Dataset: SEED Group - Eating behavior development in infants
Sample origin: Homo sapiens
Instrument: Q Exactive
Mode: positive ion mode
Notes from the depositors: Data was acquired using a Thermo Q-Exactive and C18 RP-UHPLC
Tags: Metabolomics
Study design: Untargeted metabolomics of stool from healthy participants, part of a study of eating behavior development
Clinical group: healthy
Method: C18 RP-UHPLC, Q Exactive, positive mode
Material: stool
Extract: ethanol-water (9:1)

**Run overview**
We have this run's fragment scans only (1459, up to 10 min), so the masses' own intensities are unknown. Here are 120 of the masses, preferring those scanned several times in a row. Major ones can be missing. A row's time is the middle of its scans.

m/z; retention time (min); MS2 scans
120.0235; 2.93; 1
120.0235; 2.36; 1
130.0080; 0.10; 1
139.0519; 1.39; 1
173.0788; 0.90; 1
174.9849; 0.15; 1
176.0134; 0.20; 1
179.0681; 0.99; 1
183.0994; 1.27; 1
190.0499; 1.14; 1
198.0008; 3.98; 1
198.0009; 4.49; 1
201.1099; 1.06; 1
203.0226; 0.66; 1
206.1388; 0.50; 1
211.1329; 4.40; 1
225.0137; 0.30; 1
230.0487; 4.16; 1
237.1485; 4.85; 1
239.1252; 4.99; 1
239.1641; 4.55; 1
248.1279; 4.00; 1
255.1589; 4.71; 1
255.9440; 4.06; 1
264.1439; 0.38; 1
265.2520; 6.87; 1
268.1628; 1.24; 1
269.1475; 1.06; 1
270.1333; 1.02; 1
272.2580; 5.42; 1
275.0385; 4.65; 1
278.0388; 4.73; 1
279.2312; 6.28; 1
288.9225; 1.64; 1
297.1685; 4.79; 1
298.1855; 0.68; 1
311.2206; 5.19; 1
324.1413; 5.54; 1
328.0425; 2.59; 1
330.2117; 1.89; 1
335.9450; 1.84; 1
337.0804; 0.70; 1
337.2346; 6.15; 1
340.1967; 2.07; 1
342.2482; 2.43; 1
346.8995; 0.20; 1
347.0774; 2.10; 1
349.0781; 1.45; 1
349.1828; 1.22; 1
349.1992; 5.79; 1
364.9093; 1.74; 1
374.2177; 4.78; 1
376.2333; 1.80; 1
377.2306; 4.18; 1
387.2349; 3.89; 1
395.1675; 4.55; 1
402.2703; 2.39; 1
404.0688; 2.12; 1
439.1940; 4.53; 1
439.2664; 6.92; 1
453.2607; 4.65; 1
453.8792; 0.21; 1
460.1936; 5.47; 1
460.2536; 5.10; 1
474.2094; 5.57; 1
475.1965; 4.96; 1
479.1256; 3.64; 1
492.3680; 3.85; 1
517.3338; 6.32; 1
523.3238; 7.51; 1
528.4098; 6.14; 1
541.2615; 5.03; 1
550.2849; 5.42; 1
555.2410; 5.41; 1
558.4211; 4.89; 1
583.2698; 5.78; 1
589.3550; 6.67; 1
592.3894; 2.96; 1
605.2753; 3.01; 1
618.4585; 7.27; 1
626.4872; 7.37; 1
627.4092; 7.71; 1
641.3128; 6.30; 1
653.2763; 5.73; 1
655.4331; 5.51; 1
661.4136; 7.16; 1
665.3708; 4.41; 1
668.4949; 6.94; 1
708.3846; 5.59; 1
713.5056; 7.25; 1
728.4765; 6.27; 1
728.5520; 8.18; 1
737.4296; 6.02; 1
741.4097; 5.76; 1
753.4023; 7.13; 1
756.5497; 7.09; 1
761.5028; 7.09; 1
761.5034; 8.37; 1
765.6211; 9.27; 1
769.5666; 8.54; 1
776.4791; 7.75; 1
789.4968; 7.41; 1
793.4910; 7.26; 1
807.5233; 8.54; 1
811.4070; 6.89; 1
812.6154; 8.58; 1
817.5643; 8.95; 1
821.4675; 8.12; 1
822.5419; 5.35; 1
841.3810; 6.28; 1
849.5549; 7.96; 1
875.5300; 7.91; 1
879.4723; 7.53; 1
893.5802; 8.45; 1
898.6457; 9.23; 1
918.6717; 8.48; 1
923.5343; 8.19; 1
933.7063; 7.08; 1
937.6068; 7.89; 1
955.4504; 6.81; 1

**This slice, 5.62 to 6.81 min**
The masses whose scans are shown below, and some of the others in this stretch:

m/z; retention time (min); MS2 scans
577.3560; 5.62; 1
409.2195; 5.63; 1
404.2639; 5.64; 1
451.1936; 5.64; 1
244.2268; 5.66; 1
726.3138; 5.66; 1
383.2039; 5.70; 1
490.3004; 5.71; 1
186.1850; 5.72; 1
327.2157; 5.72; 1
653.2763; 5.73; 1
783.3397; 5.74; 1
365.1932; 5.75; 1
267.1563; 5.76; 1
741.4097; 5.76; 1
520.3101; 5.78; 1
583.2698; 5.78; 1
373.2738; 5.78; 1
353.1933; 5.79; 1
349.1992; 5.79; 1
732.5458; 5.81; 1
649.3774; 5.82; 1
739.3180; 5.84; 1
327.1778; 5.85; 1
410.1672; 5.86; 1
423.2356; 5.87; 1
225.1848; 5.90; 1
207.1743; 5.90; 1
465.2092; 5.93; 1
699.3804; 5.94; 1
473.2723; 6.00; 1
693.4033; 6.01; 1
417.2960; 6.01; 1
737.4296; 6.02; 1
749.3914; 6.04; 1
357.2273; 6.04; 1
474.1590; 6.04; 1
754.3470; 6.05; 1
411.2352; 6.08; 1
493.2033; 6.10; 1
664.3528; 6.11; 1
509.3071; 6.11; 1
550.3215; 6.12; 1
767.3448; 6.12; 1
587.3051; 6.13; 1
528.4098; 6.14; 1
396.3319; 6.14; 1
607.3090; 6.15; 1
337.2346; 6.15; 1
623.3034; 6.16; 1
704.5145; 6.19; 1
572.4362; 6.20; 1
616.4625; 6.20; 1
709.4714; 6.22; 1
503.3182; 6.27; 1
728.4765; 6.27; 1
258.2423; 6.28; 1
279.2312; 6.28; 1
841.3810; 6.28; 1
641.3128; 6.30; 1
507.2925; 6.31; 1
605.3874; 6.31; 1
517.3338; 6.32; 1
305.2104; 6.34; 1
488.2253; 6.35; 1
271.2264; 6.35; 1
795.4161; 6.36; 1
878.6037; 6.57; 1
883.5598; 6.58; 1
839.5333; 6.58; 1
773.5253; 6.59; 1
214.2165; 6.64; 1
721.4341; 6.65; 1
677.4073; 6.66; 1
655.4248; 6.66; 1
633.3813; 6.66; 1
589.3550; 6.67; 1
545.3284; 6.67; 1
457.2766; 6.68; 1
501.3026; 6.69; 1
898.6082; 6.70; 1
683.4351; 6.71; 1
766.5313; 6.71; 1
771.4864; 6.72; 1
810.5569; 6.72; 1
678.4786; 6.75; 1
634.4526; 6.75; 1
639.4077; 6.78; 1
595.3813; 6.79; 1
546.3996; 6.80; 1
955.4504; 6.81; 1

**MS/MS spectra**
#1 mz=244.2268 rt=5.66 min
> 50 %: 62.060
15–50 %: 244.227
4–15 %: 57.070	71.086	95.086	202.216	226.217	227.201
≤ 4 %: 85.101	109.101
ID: [M+H]+, C14H29NO2, C(CC)CCCCCCCCC(=O)NCCO, N-lauroylethanolamine [level 2] Chain isomers are possible.
Fragment ions:
  244.227 = precursor
  227.201 = C14H27O2+
  226.217 = C14H28NO+
  109.101 = C8H13+
  95.086 = C7H11+
  71.086 = C5H11+
  62.060 = C2H8NO+
  57.070 = C4H9+

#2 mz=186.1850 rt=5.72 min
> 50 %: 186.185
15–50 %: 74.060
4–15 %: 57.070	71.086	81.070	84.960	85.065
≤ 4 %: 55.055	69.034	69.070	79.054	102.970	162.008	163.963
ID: Ion C11H24NO+, likely [M+H]+ of C11H23NO; structure open.
Fragment ions:
  186.185 = precursor
  85.065 = C5H9O+
  81.070 = C6H9+
  79.054 = C6H7+
  74.060 = C3H8NO+
  71.086 = C5H11+
  69.070 = C5H9+
  69.034 = C4H5O+
  57.070 = C4H9+
  55.055 = C4H7+

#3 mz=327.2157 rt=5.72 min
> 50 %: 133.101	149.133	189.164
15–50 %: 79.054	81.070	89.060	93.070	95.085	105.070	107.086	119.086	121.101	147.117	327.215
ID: Ion C18H31O5+, likely [M+H]+ of C18H30O5; structure open.
Fragment ions:
  327.215 = precursor
  189.164 = C14H21+
  149.133 = C11H17+
  147.117 = C11H15+
  121.101 = C9H13+
  119.086 = C9H11+
  107.086 = C8H11+
  105.070 = C8H9+
  95.085 = C7H11+
  93.070 = C7H9+
  81.070 = C6H9+
  79.054 = C6H7+

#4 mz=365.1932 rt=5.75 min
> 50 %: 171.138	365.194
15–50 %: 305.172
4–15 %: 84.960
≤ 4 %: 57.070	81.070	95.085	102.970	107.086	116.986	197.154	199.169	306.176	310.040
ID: Ion C18H30NaO6+, likely [M+Na]+ of C18H30O6; structure open.
Fragment ions:
  365.194 = precursor
  305.172 = C16H26NaO4+
  197.154 = C12H21O2+
  171.138 = C10H19O2+
  57.070 = C4H9+
Chance of each structure for C18H30O6 [M+Na]+:
  16% (5,9-diacetyloxycyclododecyl) acetate, CC(=O)OC1CCCC(OC(C)=O)CCCC(OC(C)=O)CCC1
  84% other

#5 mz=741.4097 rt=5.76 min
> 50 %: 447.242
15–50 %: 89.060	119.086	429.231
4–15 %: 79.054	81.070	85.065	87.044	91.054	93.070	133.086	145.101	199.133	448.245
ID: Fragments with one fitting formula: 145.101 C11H13+, 119.086 C9H11+, 93.070 C7H9+, 91.054 C7H7+, 89.060 C4H9O2+, 87.044 C4H7O2+, 85.065 C5H9O+, 81.070 C6H9+, 79.054 C6H7+.

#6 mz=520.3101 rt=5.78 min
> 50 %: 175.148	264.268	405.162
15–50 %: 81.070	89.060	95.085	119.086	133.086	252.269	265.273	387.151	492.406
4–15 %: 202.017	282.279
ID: Composition C23H47NNaO10+; not identified further. Another ion of the same compound would help confirm this.
Fragment ions:
  282.279 = C18H36NO+
  264.268 = C18H34N+
  252.269 = C17H34N+
  175.148 = C13H19+
  119.086 = C9H11+
  95.085 = C7H11+
  89.060 = C4H9O2+
  81.070 = C6H9+

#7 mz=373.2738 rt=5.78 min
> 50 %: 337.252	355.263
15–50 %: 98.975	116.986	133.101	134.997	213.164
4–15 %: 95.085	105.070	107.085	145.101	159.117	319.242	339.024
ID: Composition C24H37O3+; not identified further. Likely class: Steroids and steroid derivatives.
Fragment ions:
  355.263 = C24H35O2+
  337.252 = C24H33O+
  319.242 = C24H31+
  213.164 = C16H21+
  159.117 = C12H15+
  145.101 = C11H13+
  107.085 = C8H11+
  105.070 = C8H9+
  95.085 = C7H11+

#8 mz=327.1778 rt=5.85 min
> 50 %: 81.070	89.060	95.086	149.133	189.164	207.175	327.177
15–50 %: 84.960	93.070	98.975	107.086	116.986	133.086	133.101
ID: Composition C15H28NaO6+; not identified further. Another ion of the same compound would help confirm this.
Fragment ions:
  327.177 = precursor
  207.175 = C14H23O+
  189.164 = C14H21+
  149.133 = C11H17+
  107.086 = C8H11+
  95.086 = C7H11+
  93.070 = C7H9+
  89.060 = C4H9O2+
  81.070 = C6H9+

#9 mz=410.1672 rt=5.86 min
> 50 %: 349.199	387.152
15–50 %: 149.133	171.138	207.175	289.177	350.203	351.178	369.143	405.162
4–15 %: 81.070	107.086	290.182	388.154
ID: Fragments with one fitting formula: 171.138 C10H19O2+, 149.133 C11H17+, 107.086 C8H11+, 81.070 C6H9+.

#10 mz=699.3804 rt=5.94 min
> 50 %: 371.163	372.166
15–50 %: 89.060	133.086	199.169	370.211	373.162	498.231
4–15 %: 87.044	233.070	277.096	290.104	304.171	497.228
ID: Fragments with one fitting formula: 89.060 C4H9O2+, 87.044 C4H7O2+.

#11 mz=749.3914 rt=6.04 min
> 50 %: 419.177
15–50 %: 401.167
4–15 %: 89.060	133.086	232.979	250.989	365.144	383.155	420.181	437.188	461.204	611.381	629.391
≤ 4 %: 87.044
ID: Fragments with one fitting formula: 89.060 C4H9O2+. Ranked ion formulas (unconfirmed): C34H62NaO16+ 0.13; C36H61O16+ 0.11.

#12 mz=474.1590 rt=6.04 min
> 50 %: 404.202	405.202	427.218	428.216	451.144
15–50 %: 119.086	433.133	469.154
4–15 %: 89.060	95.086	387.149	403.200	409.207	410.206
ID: Fragments with one fitting formula: 119.086 C9H11+, 95.086 C7H11+, 89.060 C4H9O2+.

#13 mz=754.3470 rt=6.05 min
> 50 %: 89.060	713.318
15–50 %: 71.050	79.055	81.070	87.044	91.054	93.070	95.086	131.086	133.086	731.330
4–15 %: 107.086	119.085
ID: Fragments with one fitting formula: 131.086 C10H11+, 119.085 C9H11+, 107.086 C8H11+, 95.086 C7H11+, 93.070 C7H9+, 91.054 C7H7+, 89.060 C4H9O2+, 87.044 C4H7O2+, 81.070 C6H9+, 79.055 C6H7+, 71.050 C4H7O+.

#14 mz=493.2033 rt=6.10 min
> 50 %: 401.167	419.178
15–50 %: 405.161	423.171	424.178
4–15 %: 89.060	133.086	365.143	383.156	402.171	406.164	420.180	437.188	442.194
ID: Fragments with one fitting formula: 89.060 C4H9O2+.

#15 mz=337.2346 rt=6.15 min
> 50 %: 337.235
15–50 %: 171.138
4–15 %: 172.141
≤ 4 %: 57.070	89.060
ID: Best ion formula, uncertain: C18H34NaO4+. Likely class: Fatty Acyls.
Fragment ions:
  337.235 = precursor
  171.138 = C10H19O2+
  57.070 = C4H9+
Chance of each structure for C18H34O4 [M+Na]+:
  27% 2-octanoyloxyethyl octanoate, CCCCCCCC(=O)OCCOC(=O)CCCCCCC
  9% 2-(2-ethylhexanoyloxy)ethyl 2-ethylhexanoate, CCCCC(CC)C(=O)OCCOC(=O)C(CC)CCCC
  64% other

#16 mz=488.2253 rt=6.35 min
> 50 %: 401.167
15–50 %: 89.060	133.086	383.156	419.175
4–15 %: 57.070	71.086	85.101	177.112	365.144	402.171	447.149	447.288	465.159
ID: Fragments with one fitting formula: 89.060 C4H9O2+, 85.101 C6H13+, 71.086 C5H11+, 57.070 C4H9+. Ranked ion formulas (unconfirmed): C19H39NO11P+ 0.13.

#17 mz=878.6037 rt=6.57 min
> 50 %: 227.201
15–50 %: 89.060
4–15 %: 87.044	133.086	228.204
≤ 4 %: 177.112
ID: [M+NH4]+ of C42H84O17; probably CCCCCCCCCCCC(=O)OCCOCCOCCOCCOCCOCCOCCOCCOCCOCCOCCOCCOCCOCCOCCO or a near isomer.
Fragment ions:
  227.201 = C14H27O2+
  89.060 = C4H9O2+
  87.044 = C4H7O2+

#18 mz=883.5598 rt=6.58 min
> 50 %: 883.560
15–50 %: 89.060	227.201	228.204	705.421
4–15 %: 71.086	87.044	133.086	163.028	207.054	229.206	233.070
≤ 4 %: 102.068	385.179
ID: Elutes with scan 17, and the two masses fit one molecule, C42H84O17, as [M+NH4]+ there and [M+Na]+ here. [M+Na]+ of C42H84O17; probably CCCCCCCCCCCC(=O)OCCOCCOCCOCCOCCOCCOCCOCCOCCOCCOCCOCCOCCOCCOCCO or a near isomer. Another ion of the same compound would help confirm this.
Fragment ions:
  883.560 = precursor
  227.201 = C14H27O2+
  89.060 = C4H9O2+
  87.044 = C4H7O2+
  71.086 = C5H11+

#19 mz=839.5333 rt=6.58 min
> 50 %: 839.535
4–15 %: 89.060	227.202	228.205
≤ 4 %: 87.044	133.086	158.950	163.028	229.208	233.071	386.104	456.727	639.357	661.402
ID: Best ion formula, uncertain: C40H80NaO16+. This scan alone may not settle the call.

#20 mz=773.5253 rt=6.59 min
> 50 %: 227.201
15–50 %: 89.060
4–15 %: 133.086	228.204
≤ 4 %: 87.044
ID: [M+H]+ of C38H76O15; probably CCCCCCCCCCCC(=O)OCCOCCOCCOCCOCCOCCOCCOCCOCCOCCOCCOCCOCCO or a near isomer.
Fragment ions:
  227.201 = C14H27O2+
  89.060 = C4H9O2+

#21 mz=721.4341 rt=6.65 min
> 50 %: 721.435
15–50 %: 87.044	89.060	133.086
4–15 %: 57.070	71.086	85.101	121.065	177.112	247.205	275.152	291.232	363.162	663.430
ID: [M+Na]+ of C34H66O14; probably CCCCCCCCCCCC(=O)OCCOCCOCCOCCOCCOCCOCCOCCOCCOCCOCC(=O)O or a near isomer.
Fragment ions:
  721.435 = precursor
  363.162 = C14H28NaO9+
  291.232 = C19H31O2+
  247.205 = C17H27O+
  177.112 = C8H17O4+
  121.065 = C8H9O+
  89.060 = C4H9O2+
  87.044 = C4H7O2+
  85.101 = C6H13+
  71.086 = C5H11+
  57.070 = C4H9+

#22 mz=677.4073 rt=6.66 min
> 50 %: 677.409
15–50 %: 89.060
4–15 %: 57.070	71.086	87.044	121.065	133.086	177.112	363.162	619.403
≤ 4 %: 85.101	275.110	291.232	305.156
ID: [M+Na]+ of C32H62O13; a weak lead is CCCCCCCCCCCC(=O)OCCOCCOCCOCCOCCOCCOCCOCCOCCOCC(=O)O or something close to it.
Fragment ions:
  677.409 = precursor
  363.162 = C14H28NaO9+
  305.156 = C12H26NaO7+
  291.232 = C19H31O2+
  275.110 = C10H20NaO7+
  177.112 = C8H17O4+
  121.065 = C8H9O+
  89.060 = C4H9O2+
  87.044 = C4H7O2+
  85.101 = C6H13+
  71.086 = C5H11+
  57.070 = C4H9+

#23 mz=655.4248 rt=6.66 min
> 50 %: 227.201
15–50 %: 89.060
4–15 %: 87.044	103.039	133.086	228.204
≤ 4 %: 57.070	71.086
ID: Elutes with scan 22, and together they fit one molecule, C32H62O13, as [M+Na]+ there and [M+H]+ here. [M+H]+ of C32H62O13; a weak lead is CCCCCCCCCCCC(=O)OCCOCCOCCOCCOCCOCCOCCOCCOCCOCC(=O)O or something close to it. Likely class: Carboxylic acids and derivatives.
Fragment ions:
  227.201 = C14H27O2+
  103.039 = C4H7O3+
  89.060 = C4H9O2+
  87.044 = C4H7O2+

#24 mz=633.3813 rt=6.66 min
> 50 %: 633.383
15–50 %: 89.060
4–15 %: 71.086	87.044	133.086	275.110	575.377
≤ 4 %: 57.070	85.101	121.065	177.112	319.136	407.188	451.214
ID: Ion C30H58NaO12+, likely [M+Na]+ of C30H58O12; structure open. Another ion of the same compound would help confirm this.
Fragment ions:
  633.383 = precursor
  451.214 = C18H36NaO11+
  407.188 = C16H32NaO10+
  319.136 = C12H24NaO8+
  275.110 = C10H20NaO7+
  177.112 = C8H17O4+
  121.065 = C8H9O+
  89.060 = C4H9O2+
  87.044 = C4H7O2+
  85.101 = C6H13+
  71.086 = C5H11+
  57.070 = C4H9+

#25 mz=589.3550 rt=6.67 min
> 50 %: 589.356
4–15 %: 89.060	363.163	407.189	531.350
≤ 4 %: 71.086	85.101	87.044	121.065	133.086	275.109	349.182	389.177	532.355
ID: Ion C28H54NaO11+, likely [M+Na]+ of C28H54O11; structure open. This scan alone may not settle the call.
Fragment ions:
  589.356 = precursor
  407.189 = C16H32NaO10+
  389.177 = C16H30NaO9+
  363.163 = C14H28NaO9+
  349.182 = C14H30NaO8+
  275.109 = C10H20NaO7+
  121.065 = C8H9O+
  89.060 = C4H9O2+
  87.044 = C4H7O2+
  85.101 = C6H13+
  71.086 = C5H11+
Chance of each structure for C28H54O11 [M+Na]+:
  18% CCCCCCCCCCCC(=O)OCCOCCOCCOCCOCCOCCOCCOCC(=O)O
  82% other

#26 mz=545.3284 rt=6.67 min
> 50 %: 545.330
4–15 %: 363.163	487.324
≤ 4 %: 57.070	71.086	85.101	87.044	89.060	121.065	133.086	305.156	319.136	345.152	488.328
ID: [M+Na]+ of C26H50O10; a weak lead is CCCCCCCCCCCC(=O)OCCOCCOCCOCCOCCOCCOCC(=O)O or something close to it.
Fragment ions:
  545.330 = precursor
  363.163 = C14H28NaO9+
  345.152 = C14H26NaO8+
  319.136 = C12H24NaO8+
  305.156 = C12H26NaO7+
  121.065 = C8H9O+
  89.060 = C4H9O2+
  87.044 = C4H7O2+
  85.101 = C6H13+
  71.086 = C5H11+
  57.070 = C4H9+

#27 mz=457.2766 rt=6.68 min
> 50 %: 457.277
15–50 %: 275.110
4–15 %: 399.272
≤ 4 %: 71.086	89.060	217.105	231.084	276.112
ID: [M+Na]+ of C22H42O8; probably CCCCCCCCCCCC(=O)OCCOCCOCCOCCOCC(=O)O or a near isomer.
Fragment ions:
  457.277 = precursor
  399.272 = C20H40NaO6+
  275.110 = C10H20NaO7+
  231.084 = C8H16NaO6+

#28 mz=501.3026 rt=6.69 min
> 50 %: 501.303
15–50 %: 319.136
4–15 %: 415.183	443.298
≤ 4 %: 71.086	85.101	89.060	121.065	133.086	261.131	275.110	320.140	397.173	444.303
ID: [M+Na]+ of C24H46O9; a weak lead is CCCCCCCCCCCC(=O)OCCOCCOCCOCCOCCOCC(=O)O or something close to it.
Fragment ions:
  501.303 = precursor
  443.298 = C22H44NaO7+
  319.136 = C12H24NaO8+
  275.110 = C10H20NaO7+
  261.131 = C10H22NaO6+
  89.060 = C4H9O2+
  71.086 = C5H11+

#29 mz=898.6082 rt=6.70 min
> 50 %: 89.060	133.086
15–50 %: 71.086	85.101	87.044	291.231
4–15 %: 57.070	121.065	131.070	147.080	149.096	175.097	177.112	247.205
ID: [M+NH4]+ of C45H84O16; a weak lead is CCCCCCCCCc1ccc(OCCOCCOCCOCCOCCOCCOCCOCCOCCOCCOCCOCCOCCOCCOCCO)cc1 or something close to it.
Fragment ions:
  291.231 = C19H31O2+
  247.205 = C17H27O+
  177.112 = C8H17O4+
  175.097 = C8H15O4+
  149.096 = C10H13O+
  147.080 = C10H11O+
  131.070 = C6H11O3+
  121.065 = C8H9O+
  89.060 = C4H9O2+
  87.044 = C4H7O2+
  85.101 = C6H13+
  71.086 = C5H11+
  57.070 = C4H9+
Chance of each structure for C45H84O16 [M+NH4]+:
  39% CCCCCCCCCc1ccc(OCCOCCOCCOCCOCCOCCOCCOCCOCCOCCOCCOCCOCCOCCOCCO)cc1
  4% CCC(C)CCC(CC)c1ccc(OCCOCCOCCOCCOCCOCCOCCOCCOCCOCCOCCOCCOCCOCCOCCO)cc1
  57% other

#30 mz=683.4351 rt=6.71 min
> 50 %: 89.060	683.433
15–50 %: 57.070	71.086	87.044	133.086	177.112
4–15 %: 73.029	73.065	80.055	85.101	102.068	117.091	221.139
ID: Ion C35H64NaO11+, likely [M+Na]+ of C35H64O11; structure open.
Fragment ions:
  683.433 = precursor
  221.139 = C10H21O5+
  177.112 = C8H17O4+
  117.091 = C6H13O2+
  89.060 = C4H9O2+
  87.044 = C4H7O2+
  85.101 = C6H13+
  73.065 = C4H9O+
  73.029 = C3H5O2+
  71.086 = C5H11+
  57.070 = C4H9+
Chance of each structure for C35H64O11 [M+Na]+:
  13% CCCCCCC(C)(C)c1ccc(OCCOCCOCCOCCOCCOCCOCCOCCOCCOCCO)cc1
  8% CCCCCCCCCc1ccc(OCCOCCOCCOCCOCCOCCOCCOCCOCCOCCO)cc1
  79% other

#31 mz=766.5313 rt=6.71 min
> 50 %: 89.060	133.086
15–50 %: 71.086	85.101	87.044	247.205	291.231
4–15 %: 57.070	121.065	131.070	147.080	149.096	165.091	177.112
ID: [M+NH4]+ of C39H72O13; a weak lead is CCCCCCCCCc1ccc(OCCOCCOCCOCCOCCOCCOCCOCCOCCOCCOCCOCCO)cc1 or something close to it.
Fragment ions:
  291.231 = C19H31O2+
  247.205 = C17H27O+
  177.112 = C8H17O4+
  165.091 = C10H13O2+
  149.096 = C10H13O+
  147.080 = C10H11O+
  131.070 = C6H11O3+
  121.065 = C8H9O+
  89.060 = C4H9O2+
  87.044 = C4H7O2+
  85.101 = C6H13+
  71.086 = C5H11+
  57.070 = C4H9+
Chance of each structure for C39H72O13 [M+NH4]+:
  33% CCCCCCCCCc1ccc(OCCOCCOCCOCCOCCOCCOCCOCCOCCOCCOCCOCCO)cc1
  4% CCCCCCC(C)(C)c1ccc(OCCOCCOCCOCCOCCOCCOCCOCCOCCOCCOCCOCCO)cc1
  63% other

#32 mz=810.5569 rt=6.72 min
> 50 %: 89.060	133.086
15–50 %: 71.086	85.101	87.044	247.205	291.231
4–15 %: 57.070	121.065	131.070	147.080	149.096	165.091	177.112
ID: [M+NH4]+ of C41H76O14; a weak lead is CCCCCCCCCc1ccc(OCCOCCOCCOCCOCCOCCOCCOCCOCCOCCOCCOCCOCCO)cc1 or something close to it.
Fragment ions:
  291.231 = C19H31O2+
  247.205 = C17H27O+
  177.112 = C8H17O4+
  165.091 = C10H13O2+
  149.096 = C10H13O+
  147.080 = C10H11O+
  131.070 = C6H11O3+
  121.065 = C8H9O+
  89.060 = C4H9O2+
  87.044 = C4H7O2+
  85.101 = C6H13+
  71.086 = C5H11+
  57.070 = C4H9+
Chance of each structure for C41H76O14 [M+NH4]+:
  23% CCCCCCCCCc1ccc(OCCOCCOCCOCCOCCOCCOCCOCCOCCOCCOCCOCCOCCO)cc1
  5% CCCCCCC(C)(C)c1ccc(OCCOCCOCCOCCOCCOCCOCCOCCOCCOCCOCCOCCOCCO)cc1
  5% CCC(C)CCC(CC)c1ccc(OCCOCCOCCOCCOCCOCCOCCOCCOCCOCCOCCOCCOCCO)cc1
  3% CCCCCC(C)(CC)c1ccc(OCCOCCOCCOCCOCCOCCOCCOCCOCCOCCOCCOCCOCCO)cc1
  64% other

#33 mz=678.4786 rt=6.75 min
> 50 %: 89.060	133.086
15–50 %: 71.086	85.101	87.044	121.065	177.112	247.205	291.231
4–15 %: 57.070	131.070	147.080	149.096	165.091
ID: Elutes with scan 30, and the two masses fit one molecule, C35H64O11, as [M+Na]+ there and [M+NH4]+ here. [M+NH4]+ of C35H64O11; a weak lead is CCCCCCCCCc1ccc(OCCOCCOCCOCCOCCOCCOCCOCCOCCOCCO)cc1 or something close to it.
Fragment ions:
  291.231 = C19H31O2+
  247.205 = C17H27O+
  177.112 = C8H17O4+
  165.091 = C10H13O2+
  149.096 = C10H13O+
  147.080 = C10H11O+
  131.070 = C6H11O3+
  121.065 = C8H9O+
  89.060 = C4H9O2+
  87.044 = C4H7O2+
  85.101 = C6H13+
  71.086 = C5H11+
  57.070 = C4H9+
Chance of each structure for C35H64O11 [M+NH4]+:
  18% CCCCCCCCCc1ccc(OCCOCCOCCOCCOCCOCCOCCOCCOCCOCCO)cc1
  14% CCCCCCC(C)(C)c1ccc(OCCOCCOCCOCCOCCOCCOCCOCCOCCOCCO)cc1
  6% CC(C)CC(C)CC(C)c1ccc(OCCOCCOCCOCCOCCOCCOCCOCCOCCOCCO)cc1
  62% other

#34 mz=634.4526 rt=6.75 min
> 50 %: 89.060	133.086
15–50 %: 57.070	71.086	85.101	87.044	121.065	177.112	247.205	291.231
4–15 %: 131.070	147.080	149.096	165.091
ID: Putatively Nonoxynol-9 (C33H60O10, [M+NH4]+): CCCCCCCCCc1ccc(OCCOCCOCCOCCOCCOCCOCCOCCOCCO)cc1 A positional isomer or stereoisomer could give the same spectrum.
Fragment ions:
  291.231 = C19H31O2+
  247.205 = C17H27O+
  177.112 = C8H17O4+
  165.091 = C10H13O2+
  149.096 = C10H13O+
  147.080 = C10H11O+
  131.070 = C6H11O3+
  121.065 = C8H9O+
  89.060 = C4H9O2+
  87.044 = C4H7O2+
  85.101 = C6H13+
  71.086 = C5H11+
  57.070 = C4H9+

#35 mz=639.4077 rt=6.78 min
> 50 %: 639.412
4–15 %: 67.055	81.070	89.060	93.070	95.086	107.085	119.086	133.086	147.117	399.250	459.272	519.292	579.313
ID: Appears at about the same time as scan 34, and together they fit one molecule, C33H60O10, as [M+NH4]+ there and [M+Na]+ here. Going by this scan only: Best ion formula, uncertain: C35H59O10+. This scan alone may not settle the call.
Fragment ions:
  639.412 = precursor
  147.117 = C11H15+
  119.086 = C9H11+
  107.085 = C8H11+
  95.086 = C7H11+
  93.070 = C7H9+
  81.070 = C6H9+
  67.055 = C5H7+

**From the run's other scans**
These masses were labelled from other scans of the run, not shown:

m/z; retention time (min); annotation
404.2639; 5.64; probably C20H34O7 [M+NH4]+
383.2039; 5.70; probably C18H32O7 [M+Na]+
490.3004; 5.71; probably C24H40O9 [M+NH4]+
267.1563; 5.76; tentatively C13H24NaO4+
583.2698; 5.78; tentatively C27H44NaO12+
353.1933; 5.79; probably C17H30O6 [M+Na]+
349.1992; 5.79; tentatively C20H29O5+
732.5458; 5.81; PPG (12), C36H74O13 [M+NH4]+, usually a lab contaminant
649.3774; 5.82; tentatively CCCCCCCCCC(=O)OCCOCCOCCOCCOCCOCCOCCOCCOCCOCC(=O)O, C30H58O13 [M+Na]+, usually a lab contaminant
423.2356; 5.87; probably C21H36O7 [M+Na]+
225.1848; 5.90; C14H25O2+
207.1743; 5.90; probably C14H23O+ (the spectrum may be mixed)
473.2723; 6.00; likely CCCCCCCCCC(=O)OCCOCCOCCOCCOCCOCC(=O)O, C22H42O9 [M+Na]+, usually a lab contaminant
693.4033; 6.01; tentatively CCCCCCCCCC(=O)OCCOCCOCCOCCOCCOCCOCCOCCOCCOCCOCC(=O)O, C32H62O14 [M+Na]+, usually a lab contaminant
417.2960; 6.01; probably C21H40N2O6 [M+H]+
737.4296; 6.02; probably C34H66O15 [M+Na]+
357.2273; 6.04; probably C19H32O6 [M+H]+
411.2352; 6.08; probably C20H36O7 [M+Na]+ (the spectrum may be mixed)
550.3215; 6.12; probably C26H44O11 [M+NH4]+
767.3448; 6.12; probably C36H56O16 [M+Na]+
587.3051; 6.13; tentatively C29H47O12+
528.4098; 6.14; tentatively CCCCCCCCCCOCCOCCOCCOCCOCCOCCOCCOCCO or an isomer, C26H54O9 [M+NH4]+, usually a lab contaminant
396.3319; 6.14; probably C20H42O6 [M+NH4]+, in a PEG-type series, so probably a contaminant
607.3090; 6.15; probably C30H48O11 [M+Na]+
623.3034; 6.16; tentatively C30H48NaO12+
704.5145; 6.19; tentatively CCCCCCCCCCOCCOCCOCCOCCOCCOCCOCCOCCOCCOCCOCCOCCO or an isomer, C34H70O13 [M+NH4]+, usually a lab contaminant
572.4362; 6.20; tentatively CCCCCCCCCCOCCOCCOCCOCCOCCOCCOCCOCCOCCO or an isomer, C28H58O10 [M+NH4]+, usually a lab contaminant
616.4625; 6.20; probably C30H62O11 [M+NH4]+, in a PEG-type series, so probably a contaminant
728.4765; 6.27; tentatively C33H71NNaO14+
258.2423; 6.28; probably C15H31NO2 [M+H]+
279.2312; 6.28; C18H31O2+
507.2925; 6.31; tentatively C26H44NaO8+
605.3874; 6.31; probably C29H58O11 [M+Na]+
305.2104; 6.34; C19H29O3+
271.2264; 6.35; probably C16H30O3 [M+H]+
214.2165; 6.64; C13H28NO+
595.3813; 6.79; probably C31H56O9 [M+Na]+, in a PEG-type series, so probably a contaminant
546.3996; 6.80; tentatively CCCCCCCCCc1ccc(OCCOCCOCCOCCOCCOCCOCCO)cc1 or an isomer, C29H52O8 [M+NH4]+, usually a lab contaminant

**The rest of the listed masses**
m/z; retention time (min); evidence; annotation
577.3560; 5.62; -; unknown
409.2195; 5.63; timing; probably [M+Na]+ of the molecule that gives 404.2639 (C20H34O7)
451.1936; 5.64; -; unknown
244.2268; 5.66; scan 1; putatively N-lauroylethanolamine or an isomer, C14H29NO2 [M+H]+
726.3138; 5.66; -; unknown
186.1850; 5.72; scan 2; probably C11H23NO [M+H]+
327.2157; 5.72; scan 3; probably C18H30O5 [M+H]+
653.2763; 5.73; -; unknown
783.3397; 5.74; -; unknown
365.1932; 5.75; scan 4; probably C18H30O6 [M+Na]+
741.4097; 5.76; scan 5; unknown
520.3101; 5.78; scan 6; probably C23H47NNaO10+
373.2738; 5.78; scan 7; C24H37O3+
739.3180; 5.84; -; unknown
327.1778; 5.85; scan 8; probably C15H28NaO6+
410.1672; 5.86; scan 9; unknown
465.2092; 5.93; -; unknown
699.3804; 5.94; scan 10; unknown
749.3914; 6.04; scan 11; unknown
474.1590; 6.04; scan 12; unknown
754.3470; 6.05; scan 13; unknown
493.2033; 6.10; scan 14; unknown
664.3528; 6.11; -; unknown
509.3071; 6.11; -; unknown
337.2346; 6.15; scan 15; tentatively C18H34NaO4+
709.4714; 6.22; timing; probably [M+Na]+ of the molecule that gives 704.5145 (C34H70O13), usually a lab contaminant
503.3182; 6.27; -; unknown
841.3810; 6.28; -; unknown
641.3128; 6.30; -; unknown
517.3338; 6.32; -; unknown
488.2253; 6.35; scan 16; unknown
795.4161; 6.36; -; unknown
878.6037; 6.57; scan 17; likely CCCCCCCCCCCC(=O)OCCOCCOCCOCCOCCOCCOCCOCCOCCOCCOCCOCCOCCOCCOCCO or an isomer, C42H84O17 [M+NH4]+, usually a lab contaminant
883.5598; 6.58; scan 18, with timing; probably [M+Na]+ of the molecule that gives 878.6037 (C42H84O17), usually a lab contaminant
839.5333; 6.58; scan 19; tentatively C40H80NaO16+
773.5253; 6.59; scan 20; likely CCCCCCCCCCCC(=O)OCCOCCOCCOCCOCCOCCOCCOCCOCCOCCOCCOCCOCCO or an isomer, C38H76O15 [M+H]+, usually a lab contaminant
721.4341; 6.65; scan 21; likely CCCCCCCCCCCC(=O)OCCOCCOCCOCCOCCOCCOCCOCCOCCOCCOCC(=O)O or an isomer, C34H66O14 [M+Na]+, usually a lab contaminant
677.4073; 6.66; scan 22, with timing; probably [M+Na]+ of the molecule that gives 655.4248 (C32H62O13), usually a lab contaminant
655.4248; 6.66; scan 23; tentatively CCCCCCCCCCCC(=O)OCCOCCOCCOCCOCCOCCOCCOCCOCCOCC(=O)O or an isomer, C32H62O13 [M+H]+, usually a lab contaminant
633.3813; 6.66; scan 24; probably C30H58O12 [M+Na]+, in a PEG-type series, so probably a contaminant
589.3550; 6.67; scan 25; probably C28H54O11 [M+Na]+, in a PEG-type series, so probably a contaminant
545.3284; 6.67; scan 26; tentatively CCCCCCCCCCCC(=O)OCCOCCOCCOCCOCCOCCOCC(=O)O or an isomer, C26H50O10 [M+Na]+, usually a lab contaminant
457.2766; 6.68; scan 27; likely CCCCCCCCCCCC(=O)OCCOCCOCCOCCOCC(=O)O or an isomer, C22H42O8 [M+Na]+, usually a lab contaminant
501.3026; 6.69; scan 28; tentatively CCCCCCCCCCCC(=O)OCCOCCOCCOCCOCCOCC(=O)O or an isomer, C24H46O9 [M+Na]+, usually a lab contaminant
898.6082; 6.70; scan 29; tentatively CCCCCCCCCc1ccc(OCCOCCOCCOCCOCCOCCOCCOCCOCCOCCOCCOCCOCCOCCOCCO)cc1 or an isomer, C45H84O16 [M+NH4]+, usually a lab contaminant
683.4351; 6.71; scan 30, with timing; probably [M+Na]+ of the molecule that gives 678.4786 (C35H64O11), usually a lab contaminant
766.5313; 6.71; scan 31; tentatively CCCCCCCCCc1ccc(OCCOCCOCCOCCOCCOCCOCCOCCOCCOCCOCCOCCO)cc1 or an isomer, C39H72O13 [M+NH4]+, usually a lab contaminant
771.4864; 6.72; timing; probably [M+Na]+ of the molecule that gives 766.5313 (C39H72O13), usually a lab contaminant
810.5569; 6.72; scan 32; tentatively CCCCCCCCCc1ccc(OCCOCCOCCOCCOCCOCCOCCOCCOCCOCCOCCOCCOCCO)cc1 or an isomer, C41H76O14 [M+NH4]+, usually a lab contaminant
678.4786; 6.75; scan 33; tentatively CCCCCCCCCc1ccc(OCCOCCOCCOCCOCCOCCOCCOCCOCCOCCO)cc1 or an isomer, C35H64O11 [M+NH4]+, usually a lab contaminant
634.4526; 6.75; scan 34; putatively Nonoxynol-9, C33H60O10 [M+NH4]+, usually a lab contaminant
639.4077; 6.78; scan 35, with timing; tentatively C35H59O10+, though it may just be [M+Na]+ of the molecule that gives 634.4526 (putatively Nonoxynol-9), usually a lab contaminant
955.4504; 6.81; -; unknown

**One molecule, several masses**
- At 5.64 min, 2 masses probably come from one molecule, C20H34O7: 404.2639 [M+NH4]+ and 409.2195 [M+Na]+.
- At 6.19 min, 2 masses probably come from one molecule, tentatively CCCCCCCCCCOCCOCCOCCOCCOCCOCCOCCOCCOCCOCCOCCOCCO or an isomer (C34H70O13), usually a lab contaminant: 704.5145 [M+NH4]+ and 709.4714 [M+Na]+.
- At 6.57 min, 2 masses probably come from one molecule, likely CCCCCCCCCCCC(=O)OCCOCCOCCOCCOCCOCCOCCOCCOCCOCCOCCOCCOCCOCCOCCO or an isomer (C42H84O17), usually a lab contaminant: 878.6037 [M+NH4]+ and 883.5598 [M+Na]+.
- At 6.66 min, 2 masses probably come from one molecule, tentatively CCCCCCCCCCCC(=O)OCCOCCOCCOCCOCCOCCOCCOCCOCCOCC(=O)O or an isomer (C32H62O13), usually a lab contaminant: 655.4248 [M+H]+ and 677.4073 [M+Na]+.
- At 6.71 min, 2 masses probably come from one molecule, tentatively CCCCCCCCCc1ccc(OCCOCCOCCOCCOCCOCCOCCOCCOCCOCCOCCOCCO)cc1 or an isomer (C39H72O13), usually a lab contaminant: 766.5313 [M+NH4]+ and 771.4864 [M+Na]+.
- At 6.75 min, 2 masses probably come from one molecule, tentatively CCCCCCCCCc1ccc(OCCOCCOCCOCCOCCOCCOCCOCCOCCOCCO)cc1 or an isomer (C35H64O11), usually a lab contaminant: 678.4786 [M+NH4]+ and 683.4351 [M+Na]+.